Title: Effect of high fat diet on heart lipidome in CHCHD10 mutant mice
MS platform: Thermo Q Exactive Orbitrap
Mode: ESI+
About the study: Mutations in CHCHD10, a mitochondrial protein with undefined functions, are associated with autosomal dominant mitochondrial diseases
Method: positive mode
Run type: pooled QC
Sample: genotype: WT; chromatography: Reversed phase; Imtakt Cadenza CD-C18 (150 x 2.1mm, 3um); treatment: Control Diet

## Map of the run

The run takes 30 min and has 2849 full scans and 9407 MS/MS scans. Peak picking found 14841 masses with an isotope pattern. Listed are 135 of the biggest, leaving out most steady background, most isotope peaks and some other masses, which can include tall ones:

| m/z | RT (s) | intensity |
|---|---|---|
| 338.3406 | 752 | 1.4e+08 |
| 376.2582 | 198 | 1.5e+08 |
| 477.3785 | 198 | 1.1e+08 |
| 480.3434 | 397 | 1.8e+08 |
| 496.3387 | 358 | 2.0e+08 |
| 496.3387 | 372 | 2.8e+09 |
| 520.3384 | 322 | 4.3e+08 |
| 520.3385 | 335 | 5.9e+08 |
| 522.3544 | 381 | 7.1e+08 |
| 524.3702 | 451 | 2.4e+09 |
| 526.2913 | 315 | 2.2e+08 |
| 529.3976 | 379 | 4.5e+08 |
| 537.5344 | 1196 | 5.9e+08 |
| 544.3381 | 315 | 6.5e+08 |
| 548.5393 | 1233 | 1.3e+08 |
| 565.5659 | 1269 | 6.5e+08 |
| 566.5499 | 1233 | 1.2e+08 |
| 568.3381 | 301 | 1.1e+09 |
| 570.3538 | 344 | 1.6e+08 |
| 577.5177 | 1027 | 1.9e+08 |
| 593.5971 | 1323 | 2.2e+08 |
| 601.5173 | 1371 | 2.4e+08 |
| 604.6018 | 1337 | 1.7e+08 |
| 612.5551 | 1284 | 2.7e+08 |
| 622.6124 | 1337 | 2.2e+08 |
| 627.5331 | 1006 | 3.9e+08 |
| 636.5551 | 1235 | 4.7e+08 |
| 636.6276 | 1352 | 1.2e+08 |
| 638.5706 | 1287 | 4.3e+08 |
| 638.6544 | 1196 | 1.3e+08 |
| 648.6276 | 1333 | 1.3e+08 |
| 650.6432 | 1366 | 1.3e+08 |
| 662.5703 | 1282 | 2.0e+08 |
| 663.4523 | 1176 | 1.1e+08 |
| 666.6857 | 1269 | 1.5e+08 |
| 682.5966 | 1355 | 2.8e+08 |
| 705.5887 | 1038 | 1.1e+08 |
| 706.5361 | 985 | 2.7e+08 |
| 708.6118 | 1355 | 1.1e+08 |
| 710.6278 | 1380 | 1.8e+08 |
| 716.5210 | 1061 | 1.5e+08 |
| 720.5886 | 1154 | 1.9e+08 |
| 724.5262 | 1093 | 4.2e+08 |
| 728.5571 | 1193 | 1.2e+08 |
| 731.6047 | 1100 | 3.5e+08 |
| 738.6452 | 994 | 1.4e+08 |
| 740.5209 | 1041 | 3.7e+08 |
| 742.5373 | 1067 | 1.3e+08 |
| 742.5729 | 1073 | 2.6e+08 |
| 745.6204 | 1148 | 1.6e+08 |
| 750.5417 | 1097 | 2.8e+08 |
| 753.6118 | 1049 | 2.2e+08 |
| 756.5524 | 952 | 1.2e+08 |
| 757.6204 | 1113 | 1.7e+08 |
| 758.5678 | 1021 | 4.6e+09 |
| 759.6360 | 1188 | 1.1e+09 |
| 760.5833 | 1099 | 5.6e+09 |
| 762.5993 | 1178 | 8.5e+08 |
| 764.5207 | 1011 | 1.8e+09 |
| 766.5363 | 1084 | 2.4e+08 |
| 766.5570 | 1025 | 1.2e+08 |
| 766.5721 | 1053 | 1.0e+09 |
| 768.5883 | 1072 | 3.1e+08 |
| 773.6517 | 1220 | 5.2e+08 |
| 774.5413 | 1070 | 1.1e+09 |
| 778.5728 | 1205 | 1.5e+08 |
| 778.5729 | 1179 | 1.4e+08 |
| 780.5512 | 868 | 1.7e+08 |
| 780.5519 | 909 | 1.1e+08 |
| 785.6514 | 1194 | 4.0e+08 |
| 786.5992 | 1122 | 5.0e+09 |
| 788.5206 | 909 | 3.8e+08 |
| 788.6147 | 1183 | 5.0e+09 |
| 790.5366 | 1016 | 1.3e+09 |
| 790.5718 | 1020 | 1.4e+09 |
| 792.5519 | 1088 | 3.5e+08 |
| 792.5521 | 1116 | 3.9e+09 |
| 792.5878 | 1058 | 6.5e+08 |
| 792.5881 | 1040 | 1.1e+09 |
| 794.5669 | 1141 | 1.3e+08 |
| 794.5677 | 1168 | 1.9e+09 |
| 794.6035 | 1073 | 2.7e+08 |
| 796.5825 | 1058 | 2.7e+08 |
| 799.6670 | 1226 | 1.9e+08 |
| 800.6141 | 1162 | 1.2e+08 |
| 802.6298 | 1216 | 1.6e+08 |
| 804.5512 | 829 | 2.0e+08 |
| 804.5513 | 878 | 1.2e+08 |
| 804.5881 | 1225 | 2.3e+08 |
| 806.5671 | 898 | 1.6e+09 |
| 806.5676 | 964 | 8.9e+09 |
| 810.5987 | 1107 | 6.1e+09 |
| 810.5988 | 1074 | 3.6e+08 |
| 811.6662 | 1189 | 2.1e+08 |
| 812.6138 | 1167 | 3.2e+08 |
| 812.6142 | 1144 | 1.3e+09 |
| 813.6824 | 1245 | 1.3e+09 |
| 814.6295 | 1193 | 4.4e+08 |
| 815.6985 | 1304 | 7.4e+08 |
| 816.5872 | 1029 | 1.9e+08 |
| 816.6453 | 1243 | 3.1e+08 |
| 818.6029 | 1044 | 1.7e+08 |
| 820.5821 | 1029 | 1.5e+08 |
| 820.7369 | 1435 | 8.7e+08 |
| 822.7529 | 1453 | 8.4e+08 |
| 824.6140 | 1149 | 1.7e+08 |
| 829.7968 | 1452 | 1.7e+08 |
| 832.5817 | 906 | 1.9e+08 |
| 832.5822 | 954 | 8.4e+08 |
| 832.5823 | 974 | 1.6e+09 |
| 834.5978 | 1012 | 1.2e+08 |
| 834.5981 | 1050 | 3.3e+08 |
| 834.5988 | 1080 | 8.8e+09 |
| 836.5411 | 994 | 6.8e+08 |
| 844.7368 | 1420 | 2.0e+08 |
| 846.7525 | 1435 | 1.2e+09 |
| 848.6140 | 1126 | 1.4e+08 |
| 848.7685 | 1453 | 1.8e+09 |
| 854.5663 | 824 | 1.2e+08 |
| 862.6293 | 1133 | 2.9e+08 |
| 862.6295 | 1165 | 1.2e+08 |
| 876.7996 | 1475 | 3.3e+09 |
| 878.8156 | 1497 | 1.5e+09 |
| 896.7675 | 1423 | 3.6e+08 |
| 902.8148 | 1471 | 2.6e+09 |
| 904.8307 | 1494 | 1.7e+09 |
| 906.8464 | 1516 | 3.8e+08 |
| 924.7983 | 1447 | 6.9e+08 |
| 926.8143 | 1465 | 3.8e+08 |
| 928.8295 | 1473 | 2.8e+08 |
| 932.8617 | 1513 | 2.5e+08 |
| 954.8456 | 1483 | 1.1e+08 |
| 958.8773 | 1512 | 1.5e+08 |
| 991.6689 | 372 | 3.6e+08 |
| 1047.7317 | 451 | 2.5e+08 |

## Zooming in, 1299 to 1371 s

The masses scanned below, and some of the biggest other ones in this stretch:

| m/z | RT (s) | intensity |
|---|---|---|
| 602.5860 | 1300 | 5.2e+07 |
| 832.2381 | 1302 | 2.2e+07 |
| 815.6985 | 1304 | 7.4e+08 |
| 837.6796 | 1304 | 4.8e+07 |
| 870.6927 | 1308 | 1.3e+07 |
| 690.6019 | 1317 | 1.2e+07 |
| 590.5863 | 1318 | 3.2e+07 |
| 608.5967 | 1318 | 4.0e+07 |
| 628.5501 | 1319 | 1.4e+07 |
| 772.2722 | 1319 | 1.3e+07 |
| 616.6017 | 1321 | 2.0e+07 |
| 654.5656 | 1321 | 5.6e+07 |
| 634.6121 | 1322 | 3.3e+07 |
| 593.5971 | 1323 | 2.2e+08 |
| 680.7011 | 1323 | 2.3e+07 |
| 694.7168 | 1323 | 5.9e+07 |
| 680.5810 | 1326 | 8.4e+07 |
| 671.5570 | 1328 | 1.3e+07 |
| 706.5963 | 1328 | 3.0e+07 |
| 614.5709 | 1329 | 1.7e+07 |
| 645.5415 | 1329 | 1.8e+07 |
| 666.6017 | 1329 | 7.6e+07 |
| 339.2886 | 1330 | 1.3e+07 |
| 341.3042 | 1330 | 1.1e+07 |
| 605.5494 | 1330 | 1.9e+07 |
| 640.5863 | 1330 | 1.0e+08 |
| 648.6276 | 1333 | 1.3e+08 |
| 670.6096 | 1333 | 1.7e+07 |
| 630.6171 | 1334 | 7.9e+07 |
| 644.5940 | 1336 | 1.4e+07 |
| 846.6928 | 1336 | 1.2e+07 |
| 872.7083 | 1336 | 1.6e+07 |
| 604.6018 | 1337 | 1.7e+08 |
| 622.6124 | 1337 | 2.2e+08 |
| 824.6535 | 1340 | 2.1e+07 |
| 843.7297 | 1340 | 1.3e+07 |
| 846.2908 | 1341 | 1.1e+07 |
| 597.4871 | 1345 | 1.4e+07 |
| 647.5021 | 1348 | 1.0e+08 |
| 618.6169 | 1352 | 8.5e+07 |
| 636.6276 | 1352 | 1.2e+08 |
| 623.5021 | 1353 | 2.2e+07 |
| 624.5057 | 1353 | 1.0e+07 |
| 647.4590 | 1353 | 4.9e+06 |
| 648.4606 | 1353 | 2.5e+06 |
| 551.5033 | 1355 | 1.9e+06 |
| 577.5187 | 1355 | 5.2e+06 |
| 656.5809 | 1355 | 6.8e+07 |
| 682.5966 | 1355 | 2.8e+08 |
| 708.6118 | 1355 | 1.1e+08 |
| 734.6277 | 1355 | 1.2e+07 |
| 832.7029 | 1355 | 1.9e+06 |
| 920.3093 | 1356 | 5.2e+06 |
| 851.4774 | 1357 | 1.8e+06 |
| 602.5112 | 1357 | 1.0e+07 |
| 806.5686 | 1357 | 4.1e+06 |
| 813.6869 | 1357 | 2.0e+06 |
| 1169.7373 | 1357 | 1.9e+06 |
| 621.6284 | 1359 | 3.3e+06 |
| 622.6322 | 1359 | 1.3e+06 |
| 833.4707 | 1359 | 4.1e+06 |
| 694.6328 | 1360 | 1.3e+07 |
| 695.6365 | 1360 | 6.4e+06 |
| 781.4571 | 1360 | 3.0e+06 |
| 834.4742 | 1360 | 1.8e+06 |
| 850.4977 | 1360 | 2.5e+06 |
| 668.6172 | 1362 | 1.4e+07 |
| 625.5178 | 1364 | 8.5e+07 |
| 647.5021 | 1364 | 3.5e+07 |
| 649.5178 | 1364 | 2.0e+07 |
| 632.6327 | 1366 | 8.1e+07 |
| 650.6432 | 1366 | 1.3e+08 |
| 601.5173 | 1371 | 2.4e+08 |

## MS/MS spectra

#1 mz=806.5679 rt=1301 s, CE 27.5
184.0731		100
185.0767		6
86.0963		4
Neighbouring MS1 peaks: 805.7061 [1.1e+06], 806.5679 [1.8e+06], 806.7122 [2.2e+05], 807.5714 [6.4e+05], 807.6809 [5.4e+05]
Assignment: [M+H]+ of PC 38:6, C46H80NO8P (rule-based lipid annotation).
Assigned peaks: 86.0963 = C5H12N+

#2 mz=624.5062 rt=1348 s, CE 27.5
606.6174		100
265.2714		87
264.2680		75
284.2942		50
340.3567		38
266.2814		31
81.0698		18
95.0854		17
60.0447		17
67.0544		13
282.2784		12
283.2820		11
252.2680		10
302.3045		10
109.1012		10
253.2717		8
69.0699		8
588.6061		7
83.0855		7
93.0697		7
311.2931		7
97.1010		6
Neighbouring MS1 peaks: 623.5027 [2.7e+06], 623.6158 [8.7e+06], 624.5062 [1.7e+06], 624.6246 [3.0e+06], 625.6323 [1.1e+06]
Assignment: Low-mass fragments fit 109.1012 C8H13+, 97.1010 C7H13+, 95.0854 C7H11+, 93.0697 C7H9+, 83.0855 C6H11+, 81.0698 C6H9+, 69.0699 C5H9+, 67.0544 C5H7+, 60.0447 C2H6NO+. No formula scored well. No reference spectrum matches. The spectrum may be mixed.

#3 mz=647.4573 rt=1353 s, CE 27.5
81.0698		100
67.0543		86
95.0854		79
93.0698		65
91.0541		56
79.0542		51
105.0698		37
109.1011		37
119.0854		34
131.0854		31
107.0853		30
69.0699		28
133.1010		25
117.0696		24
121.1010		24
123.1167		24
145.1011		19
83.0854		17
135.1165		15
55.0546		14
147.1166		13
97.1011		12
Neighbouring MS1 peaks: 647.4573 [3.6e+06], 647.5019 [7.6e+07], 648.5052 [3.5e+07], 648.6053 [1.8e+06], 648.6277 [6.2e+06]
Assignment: Ion formula probably C42H64O3P+. The call may need more than this one scan. Confidence 0.54. The spectrum may be mixed.
Assigned peaks: 147.1166 = C11H15+; 145.1011 = C11H13+; 135.1165 = C10H15+; 133.1010 = C10H13+; 131.0854 = C10H11+; 123.1167 = C9H15+; 121.1010 = C9H13+; 119.0854 = C9H11+; 117.0696 = C9H9+; 109.1011 = C8H13+; 107.0853 = C8H11+; 105.0698 = C8H9+; 97.1011 = C7H13+; 95.0854 = C7H11+; 93.0698 = C7H9+; 91.0541 = C7H7+; 83.0854 = C6H11+; 81.0698 = C6H9+; 79.0542 = C6H7+; 69.0699 = C5H9+; 67.0543 = C5H7+; 55.0546 = C4H7+
Possible structures for C42H63O3P [M+H]+ (probability): Irgafos 168, CC(C)(C)c1ccc(OP(Oc2ccc(C(C)(C)C)cc2C(C)(C)C)Oc2ccc(C(C)(C)C)cc2C(C)(C)C)c(C(C)(C)C)c1 0.23; tris(3,5-ditert-butylphenyl) phosphite, CC(C)(C)c1cc(OP(Oc2cc(C(C)(C)C)cc(C(C)(C)C)c2)Oc2cc(C(C)(C)C)cc(C(C)(C)C)c2)cc(C(C)(C)C)c1 0.03; other 0.74

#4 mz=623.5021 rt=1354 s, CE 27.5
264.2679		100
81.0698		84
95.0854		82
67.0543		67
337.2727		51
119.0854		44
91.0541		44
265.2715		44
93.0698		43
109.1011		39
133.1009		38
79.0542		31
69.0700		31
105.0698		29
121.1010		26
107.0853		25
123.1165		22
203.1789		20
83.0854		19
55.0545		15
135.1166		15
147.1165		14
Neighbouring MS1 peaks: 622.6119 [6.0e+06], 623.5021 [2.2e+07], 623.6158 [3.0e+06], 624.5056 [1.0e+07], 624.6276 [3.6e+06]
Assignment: Low-mass fragments fit 147.1165 C11H15+, 135.1166 C10H15+, 133.1009 C10H13+, 123.1165 C9H15+, 121.1010 C9H13+, 119.0854 C9H11+, 109.1011 C8H13+, 107.0853 C8H11+, 105.0698 C8H9+, 95.0854 C7H11+, 93.0698 C7H9+, 91.0541 C7H7+, 83.0854 C6H11+, 81.0698 C6H9+, 79.0542 C6H7+, 69.0700 C5H9+, 67.0543 C5H7+, 55.0545 C4H7+. Often a marker: 91.0541 (benzyl or tropylium); isomers are possible. No formula scored well. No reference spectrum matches.

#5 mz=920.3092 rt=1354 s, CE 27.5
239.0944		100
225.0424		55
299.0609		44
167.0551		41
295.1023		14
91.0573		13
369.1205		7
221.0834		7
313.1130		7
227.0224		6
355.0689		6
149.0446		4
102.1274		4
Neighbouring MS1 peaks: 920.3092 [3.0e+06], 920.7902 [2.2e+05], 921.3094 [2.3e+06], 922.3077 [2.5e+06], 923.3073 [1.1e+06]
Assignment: Reads as siloxane background ion. Confidence 0.95.

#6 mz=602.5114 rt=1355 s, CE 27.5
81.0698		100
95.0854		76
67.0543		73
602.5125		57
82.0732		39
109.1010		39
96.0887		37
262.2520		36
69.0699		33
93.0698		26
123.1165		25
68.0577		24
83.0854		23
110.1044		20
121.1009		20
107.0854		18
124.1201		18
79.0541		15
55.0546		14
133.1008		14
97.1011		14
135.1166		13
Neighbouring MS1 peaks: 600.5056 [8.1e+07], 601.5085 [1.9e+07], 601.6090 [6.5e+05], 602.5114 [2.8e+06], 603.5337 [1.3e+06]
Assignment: Low-mass fragments fit 135.1166 C10H15+, 133.1008 C10H13+, 123.1165 C9H15+, 121.1009 C9H13+, 109.1010 C8H13+, 107.0854 C8H11+, 97.1011 C7H13+, 95.0854 C7H11+, 93.0698 C7H9+, 83.0854 C6H11+, 81.0698 C6H9+, 79.0541 C6H7+, 69.0699 C5H9+, 67.0543 C5H7+, 55.0546 C4H7+. Ranked ion formulas (unconfirmed): C38H68NO4+, score 0.21. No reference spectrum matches.

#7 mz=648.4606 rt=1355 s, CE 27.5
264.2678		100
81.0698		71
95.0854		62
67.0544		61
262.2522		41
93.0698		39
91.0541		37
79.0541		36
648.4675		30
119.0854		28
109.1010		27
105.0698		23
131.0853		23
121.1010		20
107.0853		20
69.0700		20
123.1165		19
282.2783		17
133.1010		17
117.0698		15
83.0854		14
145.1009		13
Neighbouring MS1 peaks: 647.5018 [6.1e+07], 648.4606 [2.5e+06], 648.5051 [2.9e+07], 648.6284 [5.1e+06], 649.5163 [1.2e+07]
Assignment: Ranked ion formulas (unconfirmed): C41H62NO5+, score 0.81; C34H67NO8P+, score 0.09. Under C41H62NO5+: fragment formulas: 282.2783 C18H36NO+, 264.2678 C18H34N+, 262.2522 C18H32N+, 145.1009 C11H13+, 133.1010 C10H13+, 131.0853 C10H11+, 123.1165 C9H15+, 121.1010 C9H13+, 119.0854 C9H11+, 117.0698 C9H9+, 109.1010 C8H13+, 107.0853 C8H11+, 105.0698 C8H9+, 95.0854 C7H11+, 93.0698 C7H9+, 91.0541 C7H7+, 83.0854 C6H11+, 81.0698 C6H9+, 79.0541 C6H7+, 69.0700 C5H9+, 67.0544 C5H7+. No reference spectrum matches. The spectrum may be mixed.

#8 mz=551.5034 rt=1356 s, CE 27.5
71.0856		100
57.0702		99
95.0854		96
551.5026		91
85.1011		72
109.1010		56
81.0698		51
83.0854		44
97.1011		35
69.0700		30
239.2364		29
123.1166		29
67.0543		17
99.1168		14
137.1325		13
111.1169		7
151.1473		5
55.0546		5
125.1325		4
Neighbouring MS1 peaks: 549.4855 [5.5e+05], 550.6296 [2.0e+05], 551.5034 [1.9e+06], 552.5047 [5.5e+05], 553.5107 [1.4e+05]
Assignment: Composition C35H67O4+; not identified further. Confidence 1.00. Class: Glycerolipids.
Assigned peaks: 551.5026 = C35H67O4+ (precursor); 239.2364 = C16H31O+; 151.1473 = C11H19+; 137.1325 = C10H17+; 125.1325 = C9H17+; 123.1166 = C9H15+; 111.1169 = C8H15+; 109.1010 = C8H13+; 99.1168 = C7H15+; 97.1011 = C7H13+; 95.0854 = C7H11+; 85.1011 = C6H13+; 83.0854 = C6H11+; 81.0698 = C6H9+; 71.0856 = C5H11+; 69.0700 = C5H9+; 67.0543 = C5H7+; 57.0702 = C4H9+; 55.0546 = C4H7+

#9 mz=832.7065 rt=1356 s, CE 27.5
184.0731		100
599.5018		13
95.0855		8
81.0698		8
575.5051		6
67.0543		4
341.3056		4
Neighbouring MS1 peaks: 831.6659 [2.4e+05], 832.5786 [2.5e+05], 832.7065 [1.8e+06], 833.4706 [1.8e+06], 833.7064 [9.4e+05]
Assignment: Low-mass fragments fit 95.0855 C7H11+, 81.0698 C6H9+. No formula scored well. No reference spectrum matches.

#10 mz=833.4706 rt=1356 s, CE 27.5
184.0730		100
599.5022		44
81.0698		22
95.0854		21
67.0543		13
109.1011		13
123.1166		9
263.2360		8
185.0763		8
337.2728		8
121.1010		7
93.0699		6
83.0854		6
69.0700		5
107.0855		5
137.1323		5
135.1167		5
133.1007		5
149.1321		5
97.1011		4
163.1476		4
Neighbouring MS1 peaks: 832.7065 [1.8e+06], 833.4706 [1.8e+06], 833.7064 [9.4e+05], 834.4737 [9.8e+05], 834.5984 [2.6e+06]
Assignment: Low-mass fragments fit 123.1166 C9H15+, 121.1010 C9H13+, 109.1011 C8H13+, 107.0855 C8H11+, 95.0854 C7H11+, 93.0699 C7H9+, 83.0854 C6H11+, 81.0698 C6H9+, 69.0700 C5H9+, 67.0543 C5H7+. No formula scored well. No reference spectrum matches.

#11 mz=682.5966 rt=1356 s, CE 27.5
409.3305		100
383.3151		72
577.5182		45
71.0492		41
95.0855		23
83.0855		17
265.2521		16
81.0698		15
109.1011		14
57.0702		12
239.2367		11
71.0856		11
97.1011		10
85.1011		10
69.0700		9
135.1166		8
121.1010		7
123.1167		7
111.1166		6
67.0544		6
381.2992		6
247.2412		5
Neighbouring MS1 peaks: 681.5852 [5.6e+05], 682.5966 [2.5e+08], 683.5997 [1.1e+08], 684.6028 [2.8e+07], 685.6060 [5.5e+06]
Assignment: Likely formula C41H76O6 ([M+NH4]+, ion C41H80NO6+). Confidence 0.99.
Assigned peaks: 577.5182 = C37H69O4+; 409.3305 = C25H45O4+; 383.3151 = C23H43O4+; 381.2992 = C23H41O4+; 265.2521 = C18H33O+; 247.2412 = C18H31+; 239.2367 = C16H31O+; 135.1166 = C10H15+; 123.1167 = C9H15+; 121.1010 = C9H13+; 111.1166 = C8H15+; 109.1011 = C8H13+; 97.1011 = C7H13+; 95.0855 = C7H11+; 85.1011 = C6H13+; 83.0855 = C6H11+; 81.0698 = C6H9+; 71.0856 = C5H11+; 71.0492 = C4H7O+; 69.0700 = C5H9+; 67.0544 = C5H7+; 57.0702 = C4H9+

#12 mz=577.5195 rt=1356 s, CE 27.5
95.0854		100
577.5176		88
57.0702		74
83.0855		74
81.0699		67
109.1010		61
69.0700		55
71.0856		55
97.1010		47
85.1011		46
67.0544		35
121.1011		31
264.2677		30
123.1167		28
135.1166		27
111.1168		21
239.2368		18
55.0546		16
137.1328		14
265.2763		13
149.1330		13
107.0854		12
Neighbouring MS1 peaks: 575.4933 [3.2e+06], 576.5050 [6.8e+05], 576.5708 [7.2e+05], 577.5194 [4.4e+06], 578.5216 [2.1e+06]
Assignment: Composition C37H69O4+; not identified further. Confidence 1.00. Class: Glycerolipids.
Assigned peaks: 577.5176 = C37H69O4+ (precursor); 239.2368 = C16H31O+; 149.1330 = C11H17+; 137.1328 = C10H17+; 135.1166 = C10H15+; 123.1167 = C9H15+; 121.1011 = C9H13+; 111.1168 = C8H15+; 109.1010 = C8H13+; 107.0854 = C8H11+; 97.1010 = C7H13+; 95.0854 = C7H11+; 85.1011 = C6H13+; 83.0855 = C6H11+; 81.0699 = C6H9+; 71.0856 = C5H11+; 69.0700 = C5H9+; 67.0544 = C5H7+; 57.0702 = C4H9+; 55.0546 = C4H7+

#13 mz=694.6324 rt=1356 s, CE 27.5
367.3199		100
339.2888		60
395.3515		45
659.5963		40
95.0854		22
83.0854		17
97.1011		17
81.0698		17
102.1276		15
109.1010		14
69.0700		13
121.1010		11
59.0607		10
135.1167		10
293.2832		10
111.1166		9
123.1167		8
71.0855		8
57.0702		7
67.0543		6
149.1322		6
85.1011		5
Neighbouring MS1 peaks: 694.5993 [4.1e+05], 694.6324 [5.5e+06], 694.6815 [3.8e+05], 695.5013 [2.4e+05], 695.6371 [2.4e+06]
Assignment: Composition C43H84NO5+; not identified further. Confidence 1.00.
Assigned peaks: 659.5963 = C43H79O4+; 395.3515 = C25H47O3+; 367.3199 = C23H43O3+; 339.2888 = C21H39O3+; 293.2832 = C20H37O+; 149.1322 = C11H17+; 135.1167 = C10H15+; 123.1167 = C9H15+; 121.1010 = C9H13+; 111.1166 = C8H15+; 109.1010 = C8H13+; 97.1011 = C7H13+; 95.0854 = C7H11+; 85.1011 = C6H13+; 83.0854 = C6H11+; 81.0698 = C6H9+; 71.0855 = C5H11+; 69.0700 = C5H9+; 67.0543 = C5H7+; 57.0702 = C4H9+

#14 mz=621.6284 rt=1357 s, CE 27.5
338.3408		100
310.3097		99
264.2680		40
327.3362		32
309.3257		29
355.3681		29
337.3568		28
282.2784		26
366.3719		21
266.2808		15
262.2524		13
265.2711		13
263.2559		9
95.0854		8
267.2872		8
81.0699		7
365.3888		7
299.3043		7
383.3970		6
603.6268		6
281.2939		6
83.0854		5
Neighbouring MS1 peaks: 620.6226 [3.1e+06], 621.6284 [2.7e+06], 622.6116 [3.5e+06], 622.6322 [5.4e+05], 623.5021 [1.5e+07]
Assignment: Likely formula C40H80N2O2 ([M+H]+, ion C40H81N2O2+). Confidence 0.95.
Assigned peaks: 366.3719 = C24H48NO+; 365.3888 = C24H49N2+; 355.3681 = C22H47N2O+; 338.3408 = C22H44NO+; 337.3568 = C22H45N2+; 327.3362 = C20H43N2O+; 310.3097 = C20H40NO+; 309.3257 = C20H41N2+; 299.3043 = C18H39N2O+; 282.2784 = C18H36NO+; 281.2939 = C18H37N2+; 264.2680 = C18H34N+; 262.2524 = C18H32N+; 95.0854 = C7H11+; 83.0854 = C6H11+; 81.0699 = C6H9+
Possible structures for C40H80N2O2 [M+H]+ (probability): CCCCCCCCCCCCCCCCCCCC(=O)NCCNC(=O)CCCCCCCCCCCCCCCCC (in silico) 0.21; other 0.79

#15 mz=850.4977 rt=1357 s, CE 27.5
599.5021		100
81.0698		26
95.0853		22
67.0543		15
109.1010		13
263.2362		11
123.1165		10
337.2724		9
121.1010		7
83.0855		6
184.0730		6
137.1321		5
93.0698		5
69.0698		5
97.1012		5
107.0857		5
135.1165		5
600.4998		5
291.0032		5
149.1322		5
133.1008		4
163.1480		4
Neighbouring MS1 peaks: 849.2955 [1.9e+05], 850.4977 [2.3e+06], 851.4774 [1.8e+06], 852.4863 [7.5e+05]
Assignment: Low-mass fragments fit 137.1321 C10H17+, 123.1165 C9H15+, 121.1010 C9H13+, 109.1010 C8H13+, 97.1012 C7H13+, 95.0853 C7H11+, 93.0698 C7H9+, 83.0855 C6H11+, 81.0698 C6H9+, 69.0698 C5H9+, 67.0543 C5H7+. No formula scored well. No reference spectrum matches.

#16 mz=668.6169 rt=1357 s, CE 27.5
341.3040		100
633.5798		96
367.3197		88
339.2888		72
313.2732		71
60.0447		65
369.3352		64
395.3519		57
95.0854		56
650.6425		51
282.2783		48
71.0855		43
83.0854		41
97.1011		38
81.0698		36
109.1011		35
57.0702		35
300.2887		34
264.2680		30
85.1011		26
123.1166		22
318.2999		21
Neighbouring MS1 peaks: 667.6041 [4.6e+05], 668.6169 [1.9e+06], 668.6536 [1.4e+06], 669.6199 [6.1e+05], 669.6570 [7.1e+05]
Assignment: Composition C41H82NO5+; not identified further. Confidence 1.00.
Assigned peaks: 633.5798 = C41H77O4+; 395.3519 = C25H47O3+; 369.3352 = C23H45O3+; 367.3197 = C23H43O3+; 341.3040 = C21H41O3+; 339.2888 = C21H39O3+; 318.2999 = C18H40NO3+; 313.2732 = C19H37O3+; 300.2887 = C18H38NO2+; 282.2783 = C18H36NO+; 264.2680 = C18H34N+; 123.1166 = C9H15+; 109.1011 = C8H13+; 97.1011 = C7H13+; 95.0854 = C7H11+; 85.1011 = C6H13+; 83.0854 = C6H11+; 81.0698 = C6H9+; 71.0855 = C5H11+; 57.0702 = C4H9+

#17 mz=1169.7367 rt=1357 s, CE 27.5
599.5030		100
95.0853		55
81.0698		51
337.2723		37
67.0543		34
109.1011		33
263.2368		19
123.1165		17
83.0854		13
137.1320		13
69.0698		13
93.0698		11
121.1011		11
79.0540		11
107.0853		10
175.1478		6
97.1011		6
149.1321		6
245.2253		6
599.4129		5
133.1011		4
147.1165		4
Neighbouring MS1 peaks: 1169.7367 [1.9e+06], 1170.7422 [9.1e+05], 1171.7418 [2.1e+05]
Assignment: Ion formula probably C63H111O15P2+. This ion alone may not settle the call. Confidence 0.78.
Assigned peaks: 337.2723 = C21H37O3+; 263.2368 = C18H31O+; 245.2253 = C18H29+; 175.1478 = C13H19+; 149.1321 = C11H17+; 147.1165 = C11H15+; 137.1320 = C10H17+; 133.1011 = C10H13+; 123.1165 = C9H15+; 121.1011 = C9H13+; 109.1011 = C8H13+; 107.0853 = C8H11+; 97.1011 = C7H13+; 95.0853 = C7H11+; 93.0698 = C7H9+; 83.0854 = C6H11+; 81.0698 = C6H9+; 79.0540 = C6H7+; 69.0698 = C5H9+; 67.0543 = C5H7+

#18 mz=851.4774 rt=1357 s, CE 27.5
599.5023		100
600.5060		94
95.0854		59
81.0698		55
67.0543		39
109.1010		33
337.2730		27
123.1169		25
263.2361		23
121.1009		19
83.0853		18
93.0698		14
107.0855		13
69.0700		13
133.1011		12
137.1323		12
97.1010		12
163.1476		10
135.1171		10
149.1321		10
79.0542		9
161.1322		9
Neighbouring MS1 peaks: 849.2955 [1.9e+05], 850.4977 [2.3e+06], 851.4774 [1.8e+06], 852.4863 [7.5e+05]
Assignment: Low-mass fragments fit 163.1476 C12H19+, 161.1322 C12H17+, 149.1321 C11H17+, 137.1323 C10H17+, 135.1171 C10H15+, 133.1011 C10H13+, 123.1169 C9H15+, 121.1009 C9H13+, 109.1010 C8H13+, 107.0855 C8H11+, 97.1010 C7H13+, 95.0854 C7H11+, 93.0698 C7H9+, 83.0853 C6H11+, 81.0698 C6H9+, 79.0542 C6H7+, 69.0700 C5H9+, 67.0543 C5H7+. No formula scored well. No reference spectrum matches.

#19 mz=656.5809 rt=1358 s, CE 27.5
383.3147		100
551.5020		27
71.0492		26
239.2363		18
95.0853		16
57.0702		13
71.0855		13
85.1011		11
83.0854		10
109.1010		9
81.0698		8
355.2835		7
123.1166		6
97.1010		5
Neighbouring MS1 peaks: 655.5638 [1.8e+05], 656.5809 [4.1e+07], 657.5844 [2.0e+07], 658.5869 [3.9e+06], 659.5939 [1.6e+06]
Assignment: Likely formula C39H74O6 ([M+NH4]+, ion C39H78NO6+). Confidence 1.00. Class: Glycerolipids.
Assigned peaks: 551.5020 = C35H67O4+; 383.3147 = C23H43O4+; 355.2835 = C21H39O4+; 239.2363 = C16H31O+; 123.1166 = C9H15+; 109.1010 = C8H13+; 97.1010 = C7H13+; 95.0853 = C7H11+; 85.1011 = C6H13+; 83.0854 = C6H11+; 81.0698 = C6H9+; 71.0855 = C5H11+; 71.0492 = C4H7O+; 57.0702 = C4H9+

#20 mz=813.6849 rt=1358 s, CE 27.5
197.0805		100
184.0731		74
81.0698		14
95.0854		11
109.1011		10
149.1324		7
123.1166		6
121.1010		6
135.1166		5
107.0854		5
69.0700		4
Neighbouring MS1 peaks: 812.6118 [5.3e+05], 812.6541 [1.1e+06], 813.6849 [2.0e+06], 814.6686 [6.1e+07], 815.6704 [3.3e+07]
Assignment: [M+H]+ of SM 42:2;O2, C47H93N2O6P (rule-based lipid annotation).
Assigned peaks: 149.1324 = C11H17+; 135.1166 = C10H15+; 123.1166 = C9H15+; 121.1010 = C9H13+; 109.1011 = C8H13+; 107.0854 = C8H11+; 95.0854 = C7H11+; 81.0698 = C6H9+; 69.0700 = C5H9+

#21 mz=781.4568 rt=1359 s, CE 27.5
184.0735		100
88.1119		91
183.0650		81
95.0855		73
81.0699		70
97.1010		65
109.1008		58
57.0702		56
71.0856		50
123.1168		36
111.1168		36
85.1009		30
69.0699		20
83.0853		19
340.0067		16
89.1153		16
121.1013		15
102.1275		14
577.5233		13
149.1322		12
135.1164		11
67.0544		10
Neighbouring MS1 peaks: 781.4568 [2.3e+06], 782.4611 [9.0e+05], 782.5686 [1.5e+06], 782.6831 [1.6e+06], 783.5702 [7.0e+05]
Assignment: Low-mass fragments fit 149.1322 C11H17+, 135.1164 C10H15+, 123.1168 C9H15+, 121.1013 C9H13+, 111.1168 C8H15+, 109.1008 C8H13+, 102.1275 C6H16N+, 97.1010 C7H13+, 95.0855 C7H11+, 88.1119 C5H14N+, 85.1009 C6H13+, 83.0853 C6H11+, 81.0699 C6H9+, 71.0856 C5H11+, 69.0699 C5H9+, 67.0544 C5H7+, 57.0702 C4H9+. No formula scored well. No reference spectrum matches.

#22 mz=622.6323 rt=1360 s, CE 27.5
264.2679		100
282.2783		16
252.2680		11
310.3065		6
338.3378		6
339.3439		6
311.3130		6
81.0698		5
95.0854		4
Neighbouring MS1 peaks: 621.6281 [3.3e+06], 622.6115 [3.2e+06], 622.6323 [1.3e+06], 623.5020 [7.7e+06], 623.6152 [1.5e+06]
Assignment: Likely formula C40H80N2O2 ([M+H]+, ion C40H81N2O2+). What was isolated is the M+1 isotope of that ion. Confidence 0.89. The spectrum may be mixed.

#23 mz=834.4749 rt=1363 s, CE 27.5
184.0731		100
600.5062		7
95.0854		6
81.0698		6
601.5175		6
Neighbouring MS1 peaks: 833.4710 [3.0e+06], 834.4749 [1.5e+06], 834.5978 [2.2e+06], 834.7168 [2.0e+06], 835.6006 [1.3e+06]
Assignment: Low-mass fragments fit 95.0854 C7H11+, 81.0698 C6H9+. No formula scored well. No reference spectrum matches. The spectrum may be mixed.

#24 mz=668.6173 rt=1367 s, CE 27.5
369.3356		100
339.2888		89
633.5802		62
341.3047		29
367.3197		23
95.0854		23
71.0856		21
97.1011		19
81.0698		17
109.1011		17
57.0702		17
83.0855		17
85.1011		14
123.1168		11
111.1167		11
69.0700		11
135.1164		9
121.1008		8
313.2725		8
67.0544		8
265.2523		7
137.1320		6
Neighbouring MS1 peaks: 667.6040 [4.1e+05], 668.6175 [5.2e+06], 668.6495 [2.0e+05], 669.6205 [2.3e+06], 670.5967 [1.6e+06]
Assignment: Level 3: DG 18:1_20:0 | C41H78O5 | [M+NH4]+.
Assigned peaks: 633.5802 = C41H77O4+; 369.3356 = C23H45O3+; 367.3197 = C23H43O3+; 341.3047 = C21H41O3+; 339.2888 = C21H39O3+; 313.2725 = C19H37O3+; 265.2523 = C18H33O+; 137.1320 = C10H17+; 135.1164 = C10H15+; 123.1168 = C9H15+; 121.1008 = C9H13+; 111.1167 = C8H15+; 109.1011 = C8H13+; 97.1011 = C7H13+; 95.0854 = C7H11+; 85.1011 = C6H13+; 83.0855 = C6H11+; 81.0698 = C6H9+; 71.0856 = C5H11+; 69.0700 = C5H9+; 67.0544 = C5H7+; 57.0702 = C4H9+

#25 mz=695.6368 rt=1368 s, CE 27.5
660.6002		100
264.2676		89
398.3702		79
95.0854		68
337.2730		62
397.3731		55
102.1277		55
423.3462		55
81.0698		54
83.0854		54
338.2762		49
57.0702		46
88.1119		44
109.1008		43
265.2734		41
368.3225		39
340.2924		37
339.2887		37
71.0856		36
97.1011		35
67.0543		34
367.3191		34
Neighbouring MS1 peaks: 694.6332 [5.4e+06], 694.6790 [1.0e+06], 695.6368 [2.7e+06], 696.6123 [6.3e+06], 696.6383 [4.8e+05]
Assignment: Composition C43H84NO5+; not identified further. Confidence 0.97. Class: Glycerolipids. What was isolated is the M+1 isotope of that ion.

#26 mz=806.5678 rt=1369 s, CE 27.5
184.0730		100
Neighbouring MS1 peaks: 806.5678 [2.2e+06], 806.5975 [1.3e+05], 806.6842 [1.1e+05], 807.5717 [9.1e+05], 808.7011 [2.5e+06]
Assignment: [M+H]+ of PC 38:6, C46H80NO8P (rule-based lipid annotation).

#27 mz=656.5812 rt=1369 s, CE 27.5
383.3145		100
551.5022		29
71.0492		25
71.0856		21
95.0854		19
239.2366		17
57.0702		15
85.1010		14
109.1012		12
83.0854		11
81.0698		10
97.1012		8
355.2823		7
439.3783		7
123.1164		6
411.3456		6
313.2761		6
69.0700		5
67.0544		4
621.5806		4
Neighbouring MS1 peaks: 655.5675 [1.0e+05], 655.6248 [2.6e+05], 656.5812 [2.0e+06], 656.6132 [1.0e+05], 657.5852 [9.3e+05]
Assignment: Likely formula C39H74O6 ([M+NH4]+, ion C39H78NO6+). Confidence 1.00. Class: Glycerolipids.
Assigned peaks: 551.5022 = C35H67O4+; 439.3783 = C27H51O4+; 411.3456 = C25H47O4+; 383.3145 = C23H43O4+; 239.2366 = C16H31O+; 123.1164 = C9H15+; 109.1012 = C8H13+; 97.1012 = C7H13+; 95.0854 = C7H11+; 85.1010 = C6H13+; 83.0854 = C6H11+; 81.0698 = C6H9+; 71.0856 = C5H11+; 71.0492 = C4H7O+; 69.0700 = C5H9+; 67.0544 = C5H7+; 57.0702 = C4H9+

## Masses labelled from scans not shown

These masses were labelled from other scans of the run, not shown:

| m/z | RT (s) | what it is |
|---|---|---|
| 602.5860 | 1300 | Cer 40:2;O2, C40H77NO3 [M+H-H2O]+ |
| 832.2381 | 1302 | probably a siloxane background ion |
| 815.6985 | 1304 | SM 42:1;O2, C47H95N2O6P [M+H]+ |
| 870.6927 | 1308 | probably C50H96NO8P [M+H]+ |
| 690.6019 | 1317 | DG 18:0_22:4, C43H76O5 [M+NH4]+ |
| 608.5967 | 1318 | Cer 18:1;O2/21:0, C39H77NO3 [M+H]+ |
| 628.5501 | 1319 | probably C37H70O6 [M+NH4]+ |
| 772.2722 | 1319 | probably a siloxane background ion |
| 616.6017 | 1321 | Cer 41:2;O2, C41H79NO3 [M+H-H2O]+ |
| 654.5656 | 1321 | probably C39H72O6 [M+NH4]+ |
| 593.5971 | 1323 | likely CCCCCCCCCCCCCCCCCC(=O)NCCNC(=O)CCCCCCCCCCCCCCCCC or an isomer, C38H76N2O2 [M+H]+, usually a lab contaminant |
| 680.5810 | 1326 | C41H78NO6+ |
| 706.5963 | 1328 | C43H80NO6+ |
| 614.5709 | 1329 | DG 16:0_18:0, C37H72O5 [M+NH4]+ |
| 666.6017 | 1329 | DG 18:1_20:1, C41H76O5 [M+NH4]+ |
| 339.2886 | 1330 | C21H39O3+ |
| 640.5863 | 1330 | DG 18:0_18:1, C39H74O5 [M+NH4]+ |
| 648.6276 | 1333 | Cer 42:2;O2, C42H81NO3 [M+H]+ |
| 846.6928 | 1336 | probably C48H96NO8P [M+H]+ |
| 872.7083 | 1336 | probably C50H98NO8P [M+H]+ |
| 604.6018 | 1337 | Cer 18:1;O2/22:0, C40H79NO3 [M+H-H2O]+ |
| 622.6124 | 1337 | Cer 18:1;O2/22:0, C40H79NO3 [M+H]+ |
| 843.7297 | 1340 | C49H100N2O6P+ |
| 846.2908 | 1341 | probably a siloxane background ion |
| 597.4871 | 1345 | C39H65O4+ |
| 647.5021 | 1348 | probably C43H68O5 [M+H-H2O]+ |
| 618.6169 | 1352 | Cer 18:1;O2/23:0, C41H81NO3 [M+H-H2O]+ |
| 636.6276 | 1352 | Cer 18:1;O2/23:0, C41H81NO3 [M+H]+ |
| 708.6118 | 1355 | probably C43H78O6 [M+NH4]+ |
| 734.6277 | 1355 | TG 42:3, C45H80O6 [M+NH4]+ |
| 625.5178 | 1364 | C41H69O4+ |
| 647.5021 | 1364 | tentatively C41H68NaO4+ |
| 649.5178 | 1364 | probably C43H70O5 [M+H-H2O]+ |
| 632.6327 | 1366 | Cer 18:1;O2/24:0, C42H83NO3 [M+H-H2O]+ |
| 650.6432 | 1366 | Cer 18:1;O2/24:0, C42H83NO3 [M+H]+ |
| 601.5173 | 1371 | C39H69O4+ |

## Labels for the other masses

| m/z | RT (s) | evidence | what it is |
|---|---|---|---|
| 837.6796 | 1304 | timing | probably [M+Na]+ of the molecule that gives 815.6985 (SM 42:1;O2) |
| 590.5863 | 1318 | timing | probably [M+H-H2O]+ of the molecule that gives 608.5967 (Cer 18:1;O2/21:0) |
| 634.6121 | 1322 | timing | probably [M+H]+ of the molecule that gives 616.6017 (Cer 41:2;O2) |
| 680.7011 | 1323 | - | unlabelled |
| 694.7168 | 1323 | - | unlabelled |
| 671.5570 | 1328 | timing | probably [M+Na]+ of the molecule that gives 666.6017 (DG 18:1_20:1) |
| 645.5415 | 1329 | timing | probably [M+Na]+ of the molecule that gives 640.5863 (DG 18:0_18:1) |
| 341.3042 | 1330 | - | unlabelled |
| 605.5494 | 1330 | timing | probably [M+H-H2O]+ of the molecule that gives 640.5863 (DG 18:0_18:1) |
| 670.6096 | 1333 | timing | probably [M+Na]+ of the molecule that gives 648.6276 (Cer 42:2;O2) |
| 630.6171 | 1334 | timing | probably [M+H-H2O]+ of the molecule that gives 648.6276 (Cer 42:2;O2) |
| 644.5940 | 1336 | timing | probably [M+Na]+ of the molecule that gives 622.6124 (Cer 18:1;O2/22:0) |
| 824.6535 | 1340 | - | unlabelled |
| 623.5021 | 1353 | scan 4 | unlabelled |
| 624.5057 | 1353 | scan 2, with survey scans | probably an isotope peak of 623.5021 |
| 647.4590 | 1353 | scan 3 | tentatively C42H64O3P+ (the spectrum may be mixed) |
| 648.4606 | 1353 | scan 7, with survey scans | probably an isotope peak of 647.4590 |
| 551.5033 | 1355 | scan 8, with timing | C35H67O4+, probably an in-source fragment of the molecule that gives 656.5809 (C39H74O6) |
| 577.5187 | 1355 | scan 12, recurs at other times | C37H69O4+ (perhaps background, or a peak's tail) |
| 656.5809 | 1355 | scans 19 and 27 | probably C39H74O6 [M+NH4]+ |
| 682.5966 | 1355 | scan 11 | probably C41H76O6 [M+NH4]+ |
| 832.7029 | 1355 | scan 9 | unlabelled |
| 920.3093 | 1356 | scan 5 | probably a siloxane background ion |
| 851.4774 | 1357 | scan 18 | unlabelled |
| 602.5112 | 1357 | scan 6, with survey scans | probably an isotope peak of 599.5025 |
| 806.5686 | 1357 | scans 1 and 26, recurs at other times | PC 38:6, C46H80NO8P [M+H]+ (perhaps background, or a peak's tail) |
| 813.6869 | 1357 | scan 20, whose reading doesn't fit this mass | unlabelled |
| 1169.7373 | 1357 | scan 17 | tentatively C63H111O15P2+ |
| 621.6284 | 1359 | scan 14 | probably C40H80N2O2 [M+H]+ |
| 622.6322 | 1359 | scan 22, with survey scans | probably an isotope peak of 621.6284 |
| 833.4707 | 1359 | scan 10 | unlabelled |
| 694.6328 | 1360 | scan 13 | C43H84NO5+ |
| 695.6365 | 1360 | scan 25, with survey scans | probably an isotope peak of 694.6328 |
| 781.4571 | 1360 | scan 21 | unlabelled |
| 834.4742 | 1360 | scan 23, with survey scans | probably an isotope peak of 833.4707 |
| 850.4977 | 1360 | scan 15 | unlabelled |
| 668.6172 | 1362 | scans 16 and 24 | DG 18:1_20:0, C41H78O5 [M+NH4]+ |

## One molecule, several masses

- At 1304 s, 2 masses probably come from one molecule, SM 42:1;O2 (C47H95N2O6P): 815.6985 [M+H]+ and 837.6796 [M+Na]+.
- At 1318 s, 2 masses probably come from one molecule, Cer 18:1;O2/21:0 (C39H77NO3): 608.5967 [M+H]+ and 590.5863 [M+H-H2O]+.
- At 1321 s, 2 masses probably come from one molecule, Cer 41:2;O2 (C41H79NO3): 616.6017 [M+H-H2O]+ and 634.6121 [M+H]+.
- At 1329 s, 2 masses probably come from one molecule, DG 18:1_20:1 (C41H76O5): 666.6017 [M+NH4]+ and 671.5570 [M+Na]+.
- At 1330 s, 3 masses probably come from one molecule, DG 18:0_18:1 (C39H74O5): 640.5863 [M+NH4]+, 645.5415 [M+Na]+ and 605.5494 [M+H-H2O]+.
- At 1333 s, 3 masses probably come from one molecule, Cer 42:2;O2 (C42H81NO3): 648.6276 [M+H]+, 670.6096 [M+Na]+ and 630.6171 [M+H-H2O]+.
- At 1337 s, 2 masses probably come from one molecule, Cer 18:1;O2/22:0 (C40H79NO3): 622.6124 [M+H]+ and 644.5940 [M+Na]+.
- At 1355 s, 2 masses probably come from one molecule, C39H74O6: 656.5809 [M+NH4]+ and 551.5033 fragment.